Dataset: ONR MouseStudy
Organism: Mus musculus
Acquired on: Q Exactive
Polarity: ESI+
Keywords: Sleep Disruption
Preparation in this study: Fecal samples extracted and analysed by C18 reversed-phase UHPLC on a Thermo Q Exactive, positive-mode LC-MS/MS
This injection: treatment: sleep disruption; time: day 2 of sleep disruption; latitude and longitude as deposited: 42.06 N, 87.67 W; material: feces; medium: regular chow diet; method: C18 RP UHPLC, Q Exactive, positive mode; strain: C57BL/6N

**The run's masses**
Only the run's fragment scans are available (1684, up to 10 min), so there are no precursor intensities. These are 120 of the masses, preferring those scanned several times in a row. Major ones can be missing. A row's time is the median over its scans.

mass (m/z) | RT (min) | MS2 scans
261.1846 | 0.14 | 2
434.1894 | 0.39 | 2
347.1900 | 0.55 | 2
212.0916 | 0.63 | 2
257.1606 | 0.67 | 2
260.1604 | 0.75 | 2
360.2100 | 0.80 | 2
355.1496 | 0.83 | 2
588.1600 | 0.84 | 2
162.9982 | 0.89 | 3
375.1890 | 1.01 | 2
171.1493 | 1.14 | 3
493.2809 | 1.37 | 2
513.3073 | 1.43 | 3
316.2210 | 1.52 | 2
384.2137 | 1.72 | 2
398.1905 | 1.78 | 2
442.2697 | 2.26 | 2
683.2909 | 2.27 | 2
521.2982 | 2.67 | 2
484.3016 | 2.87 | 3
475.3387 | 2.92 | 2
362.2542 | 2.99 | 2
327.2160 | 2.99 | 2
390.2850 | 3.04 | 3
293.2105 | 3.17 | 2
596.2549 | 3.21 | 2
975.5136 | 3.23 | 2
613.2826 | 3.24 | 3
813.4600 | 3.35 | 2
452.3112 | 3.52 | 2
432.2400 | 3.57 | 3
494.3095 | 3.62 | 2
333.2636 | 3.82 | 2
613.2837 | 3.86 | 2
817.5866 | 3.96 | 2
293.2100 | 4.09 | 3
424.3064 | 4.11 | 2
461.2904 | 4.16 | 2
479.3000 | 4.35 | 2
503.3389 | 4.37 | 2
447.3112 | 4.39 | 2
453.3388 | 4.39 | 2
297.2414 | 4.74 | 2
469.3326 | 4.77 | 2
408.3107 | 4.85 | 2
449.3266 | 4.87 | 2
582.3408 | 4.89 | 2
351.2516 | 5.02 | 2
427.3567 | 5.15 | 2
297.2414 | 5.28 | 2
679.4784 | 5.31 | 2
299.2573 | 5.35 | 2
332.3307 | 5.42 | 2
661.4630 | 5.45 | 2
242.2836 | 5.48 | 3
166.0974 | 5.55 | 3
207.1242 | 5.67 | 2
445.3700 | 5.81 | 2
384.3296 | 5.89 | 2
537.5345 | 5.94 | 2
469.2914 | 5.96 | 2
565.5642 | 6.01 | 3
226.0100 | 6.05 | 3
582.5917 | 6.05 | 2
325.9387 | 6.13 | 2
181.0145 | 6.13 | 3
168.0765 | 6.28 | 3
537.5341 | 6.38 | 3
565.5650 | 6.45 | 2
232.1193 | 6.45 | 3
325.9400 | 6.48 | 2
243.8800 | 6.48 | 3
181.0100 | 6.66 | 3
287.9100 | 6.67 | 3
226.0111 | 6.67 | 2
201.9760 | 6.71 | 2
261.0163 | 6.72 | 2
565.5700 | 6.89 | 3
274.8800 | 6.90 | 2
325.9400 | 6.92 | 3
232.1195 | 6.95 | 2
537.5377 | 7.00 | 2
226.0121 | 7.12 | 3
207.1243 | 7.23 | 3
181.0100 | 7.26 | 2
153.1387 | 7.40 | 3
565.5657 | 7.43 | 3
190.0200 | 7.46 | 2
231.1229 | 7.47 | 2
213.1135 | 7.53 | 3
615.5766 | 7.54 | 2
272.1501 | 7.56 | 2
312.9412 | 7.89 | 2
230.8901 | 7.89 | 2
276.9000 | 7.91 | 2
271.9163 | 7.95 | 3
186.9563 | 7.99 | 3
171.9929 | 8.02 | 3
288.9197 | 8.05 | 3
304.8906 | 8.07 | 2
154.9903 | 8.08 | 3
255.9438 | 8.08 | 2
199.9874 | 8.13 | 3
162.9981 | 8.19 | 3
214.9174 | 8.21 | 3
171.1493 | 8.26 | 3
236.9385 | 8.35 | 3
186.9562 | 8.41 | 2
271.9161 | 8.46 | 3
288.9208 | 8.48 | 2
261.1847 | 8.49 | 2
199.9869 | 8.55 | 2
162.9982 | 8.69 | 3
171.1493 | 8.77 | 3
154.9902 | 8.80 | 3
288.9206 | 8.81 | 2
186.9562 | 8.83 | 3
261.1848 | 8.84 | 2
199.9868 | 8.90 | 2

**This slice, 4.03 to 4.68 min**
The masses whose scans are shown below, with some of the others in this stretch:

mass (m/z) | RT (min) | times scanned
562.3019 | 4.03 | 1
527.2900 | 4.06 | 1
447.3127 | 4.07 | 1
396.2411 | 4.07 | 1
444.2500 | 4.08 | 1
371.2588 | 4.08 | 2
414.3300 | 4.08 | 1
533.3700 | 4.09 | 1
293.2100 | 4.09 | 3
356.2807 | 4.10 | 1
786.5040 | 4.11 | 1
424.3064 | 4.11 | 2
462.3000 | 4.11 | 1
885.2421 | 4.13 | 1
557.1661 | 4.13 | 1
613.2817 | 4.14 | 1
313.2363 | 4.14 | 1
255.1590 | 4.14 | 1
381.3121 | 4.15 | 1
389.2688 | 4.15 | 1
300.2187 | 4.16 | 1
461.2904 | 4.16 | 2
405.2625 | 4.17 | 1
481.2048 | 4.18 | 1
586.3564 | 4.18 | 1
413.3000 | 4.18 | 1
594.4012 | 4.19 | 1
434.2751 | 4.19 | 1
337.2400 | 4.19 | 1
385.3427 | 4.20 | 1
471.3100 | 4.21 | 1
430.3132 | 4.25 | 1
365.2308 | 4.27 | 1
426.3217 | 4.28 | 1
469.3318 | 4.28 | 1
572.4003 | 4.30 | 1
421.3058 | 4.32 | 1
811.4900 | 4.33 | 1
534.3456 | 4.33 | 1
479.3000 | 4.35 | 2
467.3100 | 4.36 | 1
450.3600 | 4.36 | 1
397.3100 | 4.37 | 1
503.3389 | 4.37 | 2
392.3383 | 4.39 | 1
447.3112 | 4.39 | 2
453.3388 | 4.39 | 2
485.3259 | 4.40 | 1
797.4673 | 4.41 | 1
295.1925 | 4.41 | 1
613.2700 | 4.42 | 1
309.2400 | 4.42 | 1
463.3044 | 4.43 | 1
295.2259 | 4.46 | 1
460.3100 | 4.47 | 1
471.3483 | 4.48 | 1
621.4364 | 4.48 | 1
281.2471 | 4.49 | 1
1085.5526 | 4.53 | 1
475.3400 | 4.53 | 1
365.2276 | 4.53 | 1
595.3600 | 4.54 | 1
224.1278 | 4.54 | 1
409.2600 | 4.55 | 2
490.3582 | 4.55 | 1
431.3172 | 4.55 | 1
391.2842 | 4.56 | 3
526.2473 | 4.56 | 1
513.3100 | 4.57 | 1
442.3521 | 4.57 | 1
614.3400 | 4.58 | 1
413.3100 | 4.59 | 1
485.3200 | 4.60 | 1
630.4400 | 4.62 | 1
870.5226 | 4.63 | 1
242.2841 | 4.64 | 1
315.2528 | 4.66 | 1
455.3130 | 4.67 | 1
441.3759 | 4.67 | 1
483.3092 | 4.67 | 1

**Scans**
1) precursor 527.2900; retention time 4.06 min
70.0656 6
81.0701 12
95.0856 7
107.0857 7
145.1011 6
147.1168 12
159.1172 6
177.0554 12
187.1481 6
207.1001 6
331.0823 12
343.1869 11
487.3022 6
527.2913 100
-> Fragments with one fitting formula: 159.1172 C12H15+, 147.1168 C11H15+, 145.1011 C11H13+, 107.0857 C8H11+, 95.0856 C7H11+, 81.0701 C6H9+, 70.0656 C4H8N+. Commonly read as 70.0656 (proline immonium), though other structures fit. No confident formula. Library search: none.

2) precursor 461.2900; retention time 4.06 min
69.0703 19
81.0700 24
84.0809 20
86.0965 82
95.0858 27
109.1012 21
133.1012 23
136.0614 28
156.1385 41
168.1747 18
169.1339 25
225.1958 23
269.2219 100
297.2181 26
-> Fragments with one fitting formula: 168.1747 C11H22N+, 133.1012 C10H13+, 109.1012 C8H13+, 95.0858 C7H11+, 86.0965 C5H12N+, 84.0809 C5H10N+, 81.0700 C6H9+, 69.0703 C5H9+. Commonly read as 86.0965 (leucine or isoleucine immonium), 84.0809 (lysine or pipecolate immonium), though other structures fit. Ranked ion formulas (unconfirmed): C28H37N4O2+ 0.26. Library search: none.

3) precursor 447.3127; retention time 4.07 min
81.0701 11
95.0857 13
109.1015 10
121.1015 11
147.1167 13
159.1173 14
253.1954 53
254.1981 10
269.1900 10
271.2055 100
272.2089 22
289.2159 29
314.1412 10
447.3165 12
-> Ion C27H43O5+, likely [M+H]+ of C27H42O5; structure open. Estimated probability 0.86. Class: Steroids and steroid derivatives.
Peak formulas, by exact mass:
  289.2159 C19H29O2+
  271.2055 C19H27O+
  269.1900 C19H25O+
  253.1954 C19H25+
  159.1173 C12H15+
  147.1167 C11H15+
  121.1015 C9H13+
  109.1015 C8H13+
  95.0857 C7H11+
  81.0701 C6H9+

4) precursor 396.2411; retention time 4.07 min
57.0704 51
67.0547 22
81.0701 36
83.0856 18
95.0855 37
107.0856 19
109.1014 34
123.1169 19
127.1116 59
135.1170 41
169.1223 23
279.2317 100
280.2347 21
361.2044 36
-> Ion formula probably C18H38NO6S+. This ion alone may not settle the call. Estimated probability 0.72.
Peak formulas, by exact mass:
  361.2044 C18H33O5S+ (H2O + NH3 lost)
  169.1223 C10H17O2+
  135.1170 C10H15+
  127.1116 C8H15O+
  123.1169 C9H15+
  109.1014 C8H13+
  107.0856 C8H11+
  95.0855 C7H11+
  83.0856 C6H11+
  81.0701 C6H9+
  67.0547 C5H7+
  57.0704 C4H9+

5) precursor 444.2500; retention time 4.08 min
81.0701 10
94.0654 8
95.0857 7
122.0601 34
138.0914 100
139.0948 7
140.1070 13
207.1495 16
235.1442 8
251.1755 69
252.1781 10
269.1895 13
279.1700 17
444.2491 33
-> Fragments with one fitting formula: 95.0857 C7H11+, 94.0654 C6H8N+, 81.0701 C6H9+. Ranked ion formulas (unconfirmed): C24H34N3O5+ 0.26. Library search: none.

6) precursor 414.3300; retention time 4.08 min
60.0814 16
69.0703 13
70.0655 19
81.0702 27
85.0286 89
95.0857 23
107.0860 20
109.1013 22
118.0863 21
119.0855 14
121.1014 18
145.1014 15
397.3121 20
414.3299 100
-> Fragments with one fitting formula: 145.1014 C11H13+, 121.1014 C9H13+, 119.0855 C9H11+, 118.0863 C5H12NO2+, 109.1013 C8H13+, 107.0860 C8H11+, 95.0857 C7H11+, 85.0286 C4H5O2+, 81.0702 C6H9+, 70.0655 C4H8N+, 69.0703 C5H9+, 60.0814 C3H10N+. Commonly read as 85.0286 (the acylcarnitine marker), 70.0655 (proline immonium), though other structures fit. No confident formula. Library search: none.

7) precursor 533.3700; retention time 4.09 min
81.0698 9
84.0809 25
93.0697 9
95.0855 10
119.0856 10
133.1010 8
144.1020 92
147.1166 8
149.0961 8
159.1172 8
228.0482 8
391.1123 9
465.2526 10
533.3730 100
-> Fragments with one fitting formula: 159.1172 C12H15+, 147.1166 C11H15+, 133.1010 C10H13+, 119.0856 C9H11+, 95.0855 C7H11+, 93.0697 C7H9+, 84.0809 C5H10N+, 81.0698 C6H9+. Commonly read as 84.0809 (lysine or pipecolate immonium), though other structures fit. No confident formula. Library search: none.

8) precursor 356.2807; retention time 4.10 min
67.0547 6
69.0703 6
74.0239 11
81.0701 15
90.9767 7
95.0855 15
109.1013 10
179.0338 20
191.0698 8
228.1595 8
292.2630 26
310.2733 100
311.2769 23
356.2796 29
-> Ion C20H38NO4+, likely [M+H]+ of C20H37NO4; structure open. This scan alone may not settle the call. Estimated probability 0.81.
Peak formulas, by exact mass:
  356.2796 precursor
  310.2733 C19H36NO2+ (CH2O2 lost)
  292.2630 C19H34NO+ (CH2O2 + H2O lost)
  228.1595 C12H22NO3+
  109.1013 C8H13+
  95.0855 C7H11+
  81.0701 C6H9+
  74.0239 C2H4NO2+
  69.0703 C5H9+
  67.0547 C5H7+
Possible structures for C20H37NO4 [M+H]+ (probability):
  18-(carboxymethylamino)octadec-9-enoic acid, O=C(O)CCCCCCCC=CCCCCCCCCNCC(=O)O: 5%
  NC(CCCCCCCCC=CCCCCCCCC(=O)O)C(=O)O (in silico): 5%
  none of these: 90%

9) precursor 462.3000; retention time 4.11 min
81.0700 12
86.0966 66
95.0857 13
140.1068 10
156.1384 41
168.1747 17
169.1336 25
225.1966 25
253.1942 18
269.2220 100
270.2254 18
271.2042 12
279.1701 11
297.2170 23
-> Fragments with one fitting formula: 168.1747 C11H22N+, 95.0857 C7H11+, 86.0966 C5H12N+, 81.0700 C6H9+. Commonly read as 86.0966 (leucine or isoleucine immonium), though other structures fit. No confident formula. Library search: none.

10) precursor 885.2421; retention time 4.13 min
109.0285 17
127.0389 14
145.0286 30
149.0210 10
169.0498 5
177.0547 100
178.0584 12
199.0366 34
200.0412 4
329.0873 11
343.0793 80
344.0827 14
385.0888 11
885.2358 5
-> Tentatively COc1cc(C=CC(=O)OCC2OC(COC(C)=O)(OC3OC(COC(C)=O)C(O)C(OC(C)=O)C3OC(C)=O)C(OC(=O)C=Cc3ccc(O)c(OC)c3)C2O)ccc1O or a related isomer (C40H46O21, [M+Na]+). Estimated probability 0.53. Class: Carboxylic acids and derivatives.
Peak formulas, by exact mass:
  885.2358 precursor
  329.0873 C14H17O9+
  199.0366 C10H8NaO3+
  177.0547 C10H9O3+
  169.0498 C8H9O4+
  149.0210 C6H6NaO3+
  145.0286 C9H5O2+
  127.0389 C6H7O3+
  109.0285 C6H5O2+

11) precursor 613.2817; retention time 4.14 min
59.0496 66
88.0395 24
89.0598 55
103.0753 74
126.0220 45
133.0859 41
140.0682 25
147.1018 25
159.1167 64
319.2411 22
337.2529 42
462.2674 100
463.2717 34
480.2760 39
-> Tentatively 3-Sulfocholyltaurine, CC(CCC(=O)NCCS(=O)(=O)O)C1CCC2C3C(O)CC4CC(OS(=O)(=O)O)CCC4(C)C3CC(O)C12C or a related isomer (C26H45NO10S2, [M+NH4]+). This scan alone may not settle the call. Estimated probability 0.51.
Peak formulas, by exact mass:
  159.1167 C12H15+
  147.1018 C7H15O3+
  133.0859 C6H13O3+
  126.0220 C2H8NO3S+
  103.0753 C5H11O2+
  89.0598 C4H9O2+
  88.0395 C3H6NO2+
  59.0496 C3H7O+
Possible structures for C26H45NO10S2 [M+NH4]+ (probability):
  3-Sulfocholyltaurine, CC(CCC(=O)NCCS(=O)(=O)O)C1CCC2C3C(O)CC4CC(OS(=O)(=O)O)CCC4(C)C3CC(O)C12C: 22%
  CC(CCC(=O)NCCS(=O)(=O)O)C1CCC2C3C(OS(=O)(=O)O)CC4CC(O)CCC4(C)C3CC(O)C12C: 11%
  none of these: 67%

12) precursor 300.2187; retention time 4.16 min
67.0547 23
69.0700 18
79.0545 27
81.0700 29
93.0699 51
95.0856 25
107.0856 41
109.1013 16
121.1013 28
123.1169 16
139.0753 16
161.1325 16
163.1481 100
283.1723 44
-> Ion C16H30NO4+, likely [M+NH4]+ of C16H26O4; structure open. This scan alone may not settle the call. Estimated probability 0.76.
Peak formulas, by exact mass:
  163.1481 C12H19+
  161.1325 C12H17+
  139.0753 C8H11O2+
  123.1169 C9H15+
  121.1013 C9H13+
  109.1013 C8H13+
  107.0856 C8H11+
  95.0856 C7H11+
  93.0699 C7H9+
  81.0700 C6H9+
  79.0545 C6H7+
  69.0700 C5H9+
  67.0547 C5H7+

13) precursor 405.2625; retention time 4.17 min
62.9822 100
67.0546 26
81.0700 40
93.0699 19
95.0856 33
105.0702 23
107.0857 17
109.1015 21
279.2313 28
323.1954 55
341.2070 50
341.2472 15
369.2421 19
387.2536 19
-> Ion C24H37O5+, likely [M+H]+ of C24H36O5; structure open. This scan alone may not settle the call. Estimated probability 0.76.
Peak formulas, by exact mass:
  387.2536 C24H35O4+ (H2O lost)
  369.2421 C24H33O3+ (2 H2O lost)
  341.2472 C23H33O2+ (CH2O2 + H2O lost)
  279.2313 C18H31O2+
  109.1015 C8H13+
  107.0857 C8H11+
  105.0702 C8H9+
  95.0856 C7H11+
  93.0699 C7H9+
  81.0700 C6H9+
  67.0546 C5H7+
Possible structures for C24H36O5 [M+H]+ (probability):
  3alpha,11-Dihydroxy-12-oxo-5beta-chol-9(11)-en-24-oic Acid, CC(CCC(=O)O)C1CCC2C3CCC4CC(O)CCC4(C)C3=C(O)C(=O)C12C: 8%
  2beta,3beta-Dihydroxy-6-oxo-5alpha-chol-7-en-24-oic acid, CC(CCC(=O)O)C1CCC2C3=CC(=O)C4CC(O)C(O)CC4(C)C3CCC21C: 5%
  6,7-diketolithocholic acid, CC(CCC(=O)O)C1CCC2C3C(=O)C(=O)C4CC(O)CCC4(C)C3CCC12C: 4%
  none of these: 83%

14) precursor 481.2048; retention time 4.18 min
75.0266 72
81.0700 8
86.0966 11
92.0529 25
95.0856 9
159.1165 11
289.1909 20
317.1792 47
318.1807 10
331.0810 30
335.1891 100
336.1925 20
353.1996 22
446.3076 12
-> Fragments with one fitting formula: 159.1165 C12H15+, 95.0856 C7H11+, 86.0966 C5H12N+, 81.0700 C6H9+. No confident formula. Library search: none.

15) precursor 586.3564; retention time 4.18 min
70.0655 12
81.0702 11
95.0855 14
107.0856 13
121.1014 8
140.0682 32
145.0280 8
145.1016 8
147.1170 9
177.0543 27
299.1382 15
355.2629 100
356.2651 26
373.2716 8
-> Ion formula C30H52NO10+; adduct and structure open. This scan alone may not settle the call. Much of the strong signal is not assigned to this ion.

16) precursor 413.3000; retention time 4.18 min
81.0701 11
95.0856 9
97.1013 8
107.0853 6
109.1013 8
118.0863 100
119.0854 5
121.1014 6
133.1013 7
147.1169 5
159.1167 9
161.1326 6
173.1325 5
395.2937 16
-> Fragments with one fitting formula: 173.1325 C13H17+, 161.1326 C12H17+, 159.1167 C12H15+, 147.1169 C11H15+, 133.1013 C10H13+, 121.1014 C9H13+, 119.0854 C9H11+, 118.0863 C5H12NO2+, 109.1013 C8H13+, 107.0853 C8H11+, 97.1013 C7H13+, 95.0856 C7H11+, 81.0701 C6H9+. Ranked ion formulas (unconfirmed): C22H41N2O5+ 0.38. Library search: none.

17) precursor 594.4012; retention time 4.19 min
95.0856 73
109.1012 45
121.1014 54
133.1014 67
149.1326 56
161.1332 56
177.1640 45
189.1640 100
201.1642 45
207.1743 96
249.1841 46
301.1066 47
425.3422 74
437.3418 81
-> Ion formula probably C33H56NO8+. This scan alone may not settle the call. Estimated probability 0.89.
Peak formulas, by exact mass:
  437.3418 C30H45O2+
  425.3422 C29H45O2+
  301.1066 C17H17O5+
  249.1841 C16H25O2+
  207.1743 C14H23O+
  201.1642 C15H21+
  189.1640 C14H21+
  177.1640 C13H21+
  161.1332 C12H17+
  149.1326 C11H17+
  133.1014 C10H13+
  121.1014 C9H13+
  109.1012 C8H13+
  95.0856 C7H11+

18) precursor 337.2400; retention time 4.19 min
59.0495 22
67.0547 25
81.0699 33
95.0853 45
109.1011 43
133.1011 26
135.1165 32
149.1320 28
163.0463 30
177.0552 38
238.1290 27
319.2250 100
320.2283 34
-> Fragments with one fitting formula: 149.1320 C11H17+, 135.1165 C10H15+, 133.1011 C10H13+, 109.1011 C8H13+, 95.0853 C7H11+, 81.0699 C6H9+, 67.0547 C5H7+, 59.0495 C3H7O+. No confident formula. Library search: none.

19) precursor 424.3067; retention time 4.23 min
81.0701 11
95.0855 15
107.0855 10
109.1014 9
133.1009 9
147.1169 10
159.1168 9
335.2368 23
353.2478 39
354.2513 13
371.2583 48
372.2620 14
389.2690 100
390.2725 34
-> [M+NH4]+ of C24H38O5; probably CC(CCC(=O)O)C1CCC2C3C(=O)C(O)C4CC(O)CCC4(C)C3CCC12C or a near isomer. Estimated probability 0.74.
Peak formulas, by exact mass:
  389.2690 C24H37O4+ (H2O + NH3 lost)
  371.2583 C24H35O3+ (2 H2O + NH3 lost)
  353.2478 C24H33O2+
  335.2368 C24H31O+
  159.1168 C12H15+
  147.1169 C11H15+
  133.1009 C10H13+
  109.1014 C8H13+
  107.0855 C8H11+
  95.0855 C7H11+
  81.0701 C6H9+
Possible structures for C24H38O5 [M+NH4]+ (probability):
  CC(CCC(=O)O)C1CCC2C3C(=O)C(O)C4CC(O)CCC4(C)C3CCC12C: 14%
  none of these: 86%

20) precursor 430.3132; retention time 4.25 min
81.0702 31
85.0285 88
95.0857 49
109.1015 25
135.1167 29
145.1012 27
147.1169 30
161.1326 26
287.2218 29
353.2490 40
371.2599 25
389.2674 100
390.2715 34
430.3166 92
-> Ion formula C23H44NO6+; adduct and structure open. This scan alone may not settle the call. Estimated probability 0.93.
Peak formulas, by exact mass:
  430.3166 precursor
  287.2218 C16H31O4+
  161.1326 C12H17+
  147.1169 C11H15+
  145.1012 C11H13+
  135.1167 C10H15+
  109.1015 C8H13+
  95.0857 C7H11+
  85.0285 C4H5O2+
  81.0702 C6H9+

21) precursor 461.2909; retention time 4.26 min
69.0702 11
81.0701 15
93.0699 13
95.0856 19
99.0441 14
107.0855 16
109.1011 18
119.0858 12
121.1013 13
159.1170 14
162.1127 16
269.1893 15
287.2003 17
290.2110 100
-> Ion formula probably C27H41O6+. This ion alone may not settle the call. Estimated probability 0.70.
Peak formulas, by exact mass:
  287.2003 C19H27O2+
  269.1893 C19H25O+
  159.1170 C12H15+
  121.1013 C9H13+
  119.0858 C9H11+
  109.1011 C8H13+
  107.0855 C8H11+
  99.0441 C5H7O2+
  95.0856 C7H11+
  93.0699 C7H9+
  81.0701 C6H9+
  69.0702 C5H9+

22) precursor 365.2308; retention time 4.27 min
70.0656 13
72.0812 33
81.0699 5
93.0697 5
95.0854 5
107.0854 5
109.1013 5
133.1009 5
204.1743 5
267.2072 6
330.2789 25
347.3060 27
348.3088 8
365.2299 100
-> Fragments with one fitting formula: 133.1009 C10H13+, 109.1013 C8H13+, 107.0854 C8H11+, 95.0854 C7H11+, 93.0697 C7H9+, 81.0699 C6H9+, 72.0812 C4H10N+, 70.0656 C4H8N+. Commonly read as 70.0656 (proline immonium), though other structures fit. No confident formula. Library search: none.

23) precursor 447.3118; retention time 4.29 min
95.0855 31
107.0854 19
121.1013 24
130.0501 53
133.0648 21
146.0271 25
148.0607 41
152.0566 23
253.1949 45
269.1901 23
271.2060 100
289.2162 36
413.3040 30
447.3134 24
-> Ion C27H43O5+, likely [M+H]+ of C27H42O5; structure open. Estimated probability 0.82.
Peak formulas, by exact mass:
  447.3134 precursor
  289.2162 C19H29O2+
  271.2060 C19H27O+
  269.1901 C19H25O+
  253.1949 C19H25+
  133.0648 C9H9O+
  121.1013 C9H13+
  107.0854 C8H11+
  95.0855 C7H11+

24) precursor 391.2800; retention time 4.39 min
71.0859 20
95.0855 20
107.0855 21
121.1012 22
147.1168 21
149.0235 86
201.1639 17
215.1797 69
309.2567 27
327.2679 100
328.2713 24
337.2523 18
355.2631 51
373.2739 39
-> Fragments with one fitting formula: 147.1168 C11H15+, 121.1012 C9H13+, 107.0855 C8H11+, 95.0855 C7H11+, 71.0859 C5H11+. No confident formula. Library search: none.

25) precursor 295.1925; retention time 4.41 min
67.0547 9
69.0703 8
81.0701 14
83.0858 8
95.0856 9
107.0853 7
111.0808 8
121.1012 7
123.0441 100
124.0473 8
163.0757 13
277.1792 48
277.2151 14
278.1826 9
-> Ion C17H27O4+, likely [M+H]+ of C17H26O4; structure open. Estimated probability 0.89.
Peak formulas, by exact mass:
  277.1792 C17H25O3+ (H2O lost)
  163.0757 C10H11O2+
  123.0441 C7H7O2+
  121.1012 C9H13+
  111.0808 C7H11O+
  107.0853 C8H11+
  95.0856 C7H11+
  83.0858 C6H11+
  81.0701 C6H9+
  69.0703 C5H9+
  67.0547 C5H7+
Possible structures for C17H26O4 [M+H]+ (probability):
  O=C(O)CCCCCCCCCCc1cc(O)cc(O)c1 (in silico): 17%
  11-(3,4-dihydroxyphenyl)undecanoic acid, O=C(O)CCCCCCCCCCc1ccc(O)c(O)c1: 8%
  none of these: 75%

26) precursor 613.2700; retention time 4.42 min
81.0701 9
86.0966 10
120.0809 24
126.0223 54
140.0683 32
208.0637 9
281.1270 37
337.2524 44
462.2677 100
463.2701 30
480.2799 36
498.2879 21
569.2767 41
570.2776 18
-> Fragments with one fitting formula: 120.0809 C8H10N+, 86.0966 C5H12N+, 81.0701 C6H9+. Commonly read as 120.0809 (phenylalanine immonium), though other structures fit. No confident formula. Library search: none.

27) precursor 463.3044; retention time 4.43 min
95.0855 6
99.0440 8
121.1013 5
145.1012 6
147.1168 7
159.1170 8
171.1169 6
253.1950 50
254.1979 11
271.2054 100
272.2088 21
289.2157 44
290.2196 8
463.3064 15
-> Ion C27H43O6+, likely [M+H]+ of C27H42O6; structure open. Estimated probability 0.82.
Peak formulas, by exact mass:
  463.3064 precursor
  289.2157 C19H29O2+
  271.2054 C19H27O+
  253.1950 C19H25+
  171.1169 C13H15+
  159.1170 C12H15+
  147.1168 C11H15+
  145.1012 C11H13+
  121.1013 C9H13+
  99.0440 C5H7O2+
  95.0855 C7H11+

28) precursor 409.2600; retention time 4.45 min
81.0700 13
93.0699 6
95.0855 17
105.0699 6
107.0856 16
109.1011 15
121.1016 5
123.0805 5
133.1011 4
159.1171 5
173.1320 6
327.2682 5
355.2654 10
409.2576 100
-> Fragments with one fitting formula: 159.1171 C12H15+, 133.1011 C10H13+, 121.1016 C9H13+, 109.1011 C8H13+, 107.0856 C8H11+, 105.0699 C8H9+, 95.0855 C7H11+, 93.0699 C7H9+, 81.0700 C6H9+. Ranked ion formulas (unconfirmed): C24H33N4O2+ 0.10. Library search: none.

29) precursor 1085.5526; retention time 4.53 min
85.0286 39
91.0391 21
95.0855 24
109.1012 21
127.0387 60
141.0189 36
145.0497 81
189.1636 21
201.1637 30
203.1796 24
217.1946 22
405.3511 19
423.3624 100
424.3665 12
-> Ion C54H85O22+, likely [M+H]+ of C54H84O22; structure open. Estimated probability 0.71.
Peak formulas, by exact mass:
  423.3624 C30H47O+
  405.3511 C30H45+
  217.1946 C16H25+
  203.1796 C15H23+
  201.1637 C15H21+
  189.1636 C14H21+
  145.0497 C6H9O4+
  141.0189 C6H5O4+
  127.0387 C6H7O3+
  109.1012 C8H13+
  95.0855 C7H11+
  91.0391 C3H7O3+
  85.0286 C4H5O2+
Possible structures for C54H84O22 [M+H]+ (probability):
  CC1=C(O)C(=O)CC(OC2CC(C)(C)CC3C4=CCC5C6(C)CCC(OC7OC(C(=O)O)C(O)C(O)C7OC7OC(CO)C(O)C(O)C7OC7OC(CO)C(O)C(O)C7O)C(C)(CO)C6CCC5(C)C4(C)CCC23C)O1: 23%
  CC1=C(O)C(=O)CC(OC23CCC(C)(C)CC2C2=CCC4C5(C)CCC(OC6OC(C(=O)O)C(O)C(O)C6OC6OC(CO)C(O)C(O)C6OC6OC(CO)C(O)C(O)C6O)C(C)(CO)C5CCC4(C)C2(C)CC3C)O1: 3%
  none of these: 74%

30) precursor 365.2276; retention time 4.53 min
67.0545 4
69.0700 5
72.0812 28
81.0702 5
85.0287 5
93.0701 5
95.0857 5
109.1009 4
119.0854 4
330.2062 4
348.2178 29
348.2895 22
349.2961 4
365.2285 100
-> Fragments with one fitting formula: 119.0854 C9H11+, 109.1009 C8H13+, 95.0857 C7H11+, 93.0701 C7H9+, 85.0287 C4H5O2+, 81.0702 C6H9+, 72.0812 C4H10N+, 69.0700 C5H9+, 67.0545 C5H7+. No confident formula. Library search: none.

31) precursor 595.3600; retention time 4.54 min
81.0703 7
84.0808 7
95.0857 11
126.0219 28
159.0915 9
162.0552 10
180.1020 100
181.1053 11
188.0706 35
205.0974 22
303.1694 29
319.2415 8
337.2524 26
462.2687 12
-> Fragments with one fitting formula: 159.0915 C10H11N2+, 95.0857 C7H11+, 84.0808 C5H10N+, 81.0703 C6H9+. No confident formula. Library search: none.

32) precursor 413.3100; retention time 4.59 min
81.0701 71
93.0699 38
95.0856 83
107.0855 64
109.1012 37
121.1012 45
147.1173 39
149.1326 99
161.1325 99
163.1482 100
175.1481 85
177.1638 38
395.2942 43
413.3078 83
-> Fragments with one fitting formula: 163.1482 C12H19+, 161.1325 C12H17+, 149.1326 C11H17+, 147.1173 C11H15+, 121.1012 C9H13+, 109.1012 C8H13+, 107.0855 C8H11+, 95.0856 C7H11+, 93.0699 C7H9+, 81.0701 C6H9+. Ranked ion formulas (unconfirmed): C24H45O3S+ 0.18. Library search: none.

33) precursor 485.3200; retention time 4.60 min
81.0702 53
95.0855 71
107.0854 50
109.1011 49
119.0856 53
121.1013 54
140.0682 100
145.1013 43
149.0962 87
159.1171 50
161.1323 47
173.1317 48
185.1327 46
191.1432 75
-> Fragments with one fitting formula: 161.1323 C12H17+, 159.1171 C12H15+, 145.1013 C11H13+, 121.1013 C9H13+, 119.0856 C9H11+, 109.1011 C8H13+, 107.0854 C8H11+, 95.0855 C7H11+, 81.0702 C6H9+. No confident formula. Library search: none.

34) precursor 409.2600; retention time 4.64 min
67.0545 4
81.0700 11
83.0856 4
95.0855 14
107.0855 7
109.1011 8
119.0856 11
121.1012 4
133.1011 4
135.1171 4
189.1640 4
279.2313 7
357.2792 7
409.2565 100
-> Fragments with one fitting formula: 135.1171 C10H15+, 133.1011 C10H13+, 121.1012 C9H13+, 119.0856 C9H11+, 109.1011 C8H13+, 107.0855 C8H11+, 95.0855 C7H11+, 83.0856 C6H11+, 81.0700 C6H9+, 67.0545 C5H7+. Ranked ion formulas (unconfirmed): C24H33N4O2+ 0.09. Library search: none.

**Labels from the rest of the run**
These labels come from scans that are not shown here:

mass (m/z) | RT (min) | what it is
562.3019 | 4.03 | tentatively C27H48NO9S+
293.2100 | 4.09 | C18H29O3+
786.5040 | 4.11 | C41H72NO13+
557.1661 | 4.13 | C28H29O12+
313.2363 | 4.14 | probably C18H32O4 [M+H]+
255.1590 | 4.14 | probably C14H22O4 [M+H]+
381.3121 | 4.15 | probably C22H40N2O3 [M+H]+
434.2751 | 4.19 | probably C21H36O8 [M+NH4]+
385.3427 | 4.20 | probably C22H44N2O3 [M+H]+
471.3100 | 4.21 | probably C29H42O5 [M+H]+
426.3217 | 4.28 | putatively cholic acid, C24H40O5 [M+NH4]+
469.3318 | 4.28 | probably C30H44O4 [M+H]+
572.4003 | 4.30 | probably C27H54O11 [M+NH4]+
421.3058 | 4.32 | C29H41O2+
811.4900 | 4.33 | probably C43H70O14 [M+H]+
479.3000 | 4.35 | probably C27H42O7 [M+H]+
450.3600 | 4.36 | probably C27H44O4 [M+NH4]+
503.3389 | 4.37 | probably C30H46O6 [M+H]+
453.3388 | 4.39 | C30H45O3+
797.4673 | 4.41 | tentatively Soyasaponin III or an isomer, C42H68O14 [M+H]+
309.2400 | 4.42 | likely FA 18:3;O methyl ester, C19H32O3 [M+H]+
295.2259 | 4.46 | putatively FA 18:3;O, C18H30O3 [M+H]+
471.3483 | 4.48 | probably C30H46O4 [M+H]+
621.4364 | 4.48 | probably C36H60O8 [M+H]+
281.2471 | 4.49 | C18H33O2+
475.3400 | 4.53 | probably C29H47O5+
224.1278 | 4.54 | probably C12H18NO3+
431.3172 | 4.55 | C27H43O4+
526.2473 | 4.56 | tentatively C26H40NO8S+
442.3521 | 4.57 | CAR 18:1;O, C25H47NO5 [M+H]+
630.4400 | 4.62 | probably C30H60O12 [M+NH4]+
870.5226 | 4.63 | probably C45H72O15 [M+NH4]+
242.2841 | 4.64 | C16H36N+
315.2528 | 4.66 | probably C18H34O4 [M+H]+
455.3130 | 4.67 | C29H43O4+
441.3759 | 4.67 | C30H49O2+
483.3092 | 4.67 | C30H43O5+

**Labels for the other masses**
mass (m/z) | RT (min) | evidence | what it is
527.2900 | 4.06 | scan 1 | unlabelled
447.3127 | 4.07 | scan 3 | probably C27H42O5 [M+H]+
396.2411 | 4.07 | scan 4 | tentatively C18H38NO6S+
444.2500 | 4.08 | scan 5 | unlabelled
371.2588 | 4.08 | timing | probably [M+H-2H2O]+ of the molecule that gives 424.3064 (C24H38O5)
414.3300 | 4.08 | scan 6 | unlabelled
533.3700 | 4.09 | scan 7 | unlabelled
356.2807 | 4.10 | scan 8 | probably C20H37NO4 [M+H]+
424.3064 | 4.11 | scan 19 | likely CC(CCC(=O)O)C1CCC2C3C(=O)C(O)C4CC(O)CCC4(C)C3CCC12C or an isomer, C24H38O5 [M+NH4]+
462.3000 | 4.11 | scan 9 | unlabelled
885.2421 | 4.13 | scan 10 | tentatively COc1cc(C=CC(=O)OCC2OC(COC(C)=O)(OC3OC(COC(C)=O)C(O)C(OC(C)=O)C3OC(C)=O)C(OC(=O)C=Cc3ccc(O)c(OC)c3)C2O)ccc1O or an isomer, C40H46O21 [M+Na]+
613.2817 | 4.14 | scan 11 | tentatively 3-Sulfocholyltaurine or an isomer, C26H45NO10S2 [M+NH4]+
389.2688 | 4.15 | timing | probably [M+H-H2O]+ of the molecule that gives 424.3064 (C24H38O5)
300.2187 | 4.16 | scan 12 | probably C16H26O4 [M+NH4]+
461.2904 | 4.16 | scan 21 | tentatively C27H41O6+
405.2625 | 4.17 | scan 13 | probably C24H36O5 [M+H]+
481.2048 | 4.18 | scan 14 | unlabelled
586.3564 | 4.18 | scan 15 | probably C30H52NO10+ (the spectrum may be mixed)
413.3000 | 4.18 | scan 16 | unlabelled
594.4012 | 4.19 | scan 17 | tentatively C33H56NO8+
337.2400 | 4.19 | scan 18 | unlabelled
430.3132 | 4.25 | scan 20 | probably C23H44NO6+
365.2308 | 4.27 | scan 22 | unlabelled
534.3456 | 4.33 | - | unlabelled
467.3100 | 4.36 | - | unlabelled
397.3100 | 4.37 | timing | probably [M+H-2H2O]+ of the molecule that gives 450.3600 (C27H44O4)
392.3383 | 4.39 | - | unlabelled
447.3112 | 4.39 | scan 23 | probably C27H42O5 [M+H]+
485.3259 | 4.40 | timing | probably [M+H-H2O]+ of the molecule that gives 503.3389 (C30H46O6)
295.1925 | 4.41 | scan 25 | probably C17H26O4 [M+H]+
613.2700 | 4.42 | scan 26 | unlabelled
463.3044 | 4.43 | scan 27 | probably C27H42O6 [M+H]+
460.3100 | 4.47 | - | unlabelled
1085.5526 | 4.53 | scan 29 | probably C54H84O22 [M+H]+
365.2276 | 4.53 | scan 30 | unlabelled
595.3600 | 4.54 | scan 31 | unlabelled
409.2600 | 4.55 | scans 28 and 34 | unlabelled
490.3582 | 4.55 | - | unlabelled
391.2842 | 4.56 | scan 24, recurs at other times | unlabelled (perhaps background, or a peak's tail)
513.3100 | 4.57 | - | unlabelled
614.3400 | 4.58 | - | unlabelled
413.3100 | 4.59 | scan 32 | unlabelled
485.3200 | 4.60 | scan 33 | unlabelled

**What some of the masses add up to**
- At 4.11 min, 3 masses probably come from one molecule, likely CC(CCC(=O)O)C1CCC2C3C(=O)C(O)C4CC(O)CCC4(C)C3CCC12C or an isomer (C24H38O5): 424.3064 [M+NH4]+, 389.2688 [M+H-H2O]+ and 371.2588 [M+H-2H2O]+.
- At 4.36 min, 2 masses probably come from one molecule, C27H44O4: 450.3600 [M+NH4]+ and 397.3100 [M+H-2H2O]+.
- At 4.37 min, 2 masses probably come from one molecule, C30H46O6: 503.3389 [M+H]+ and 485.3259 [M+H-H2O]+.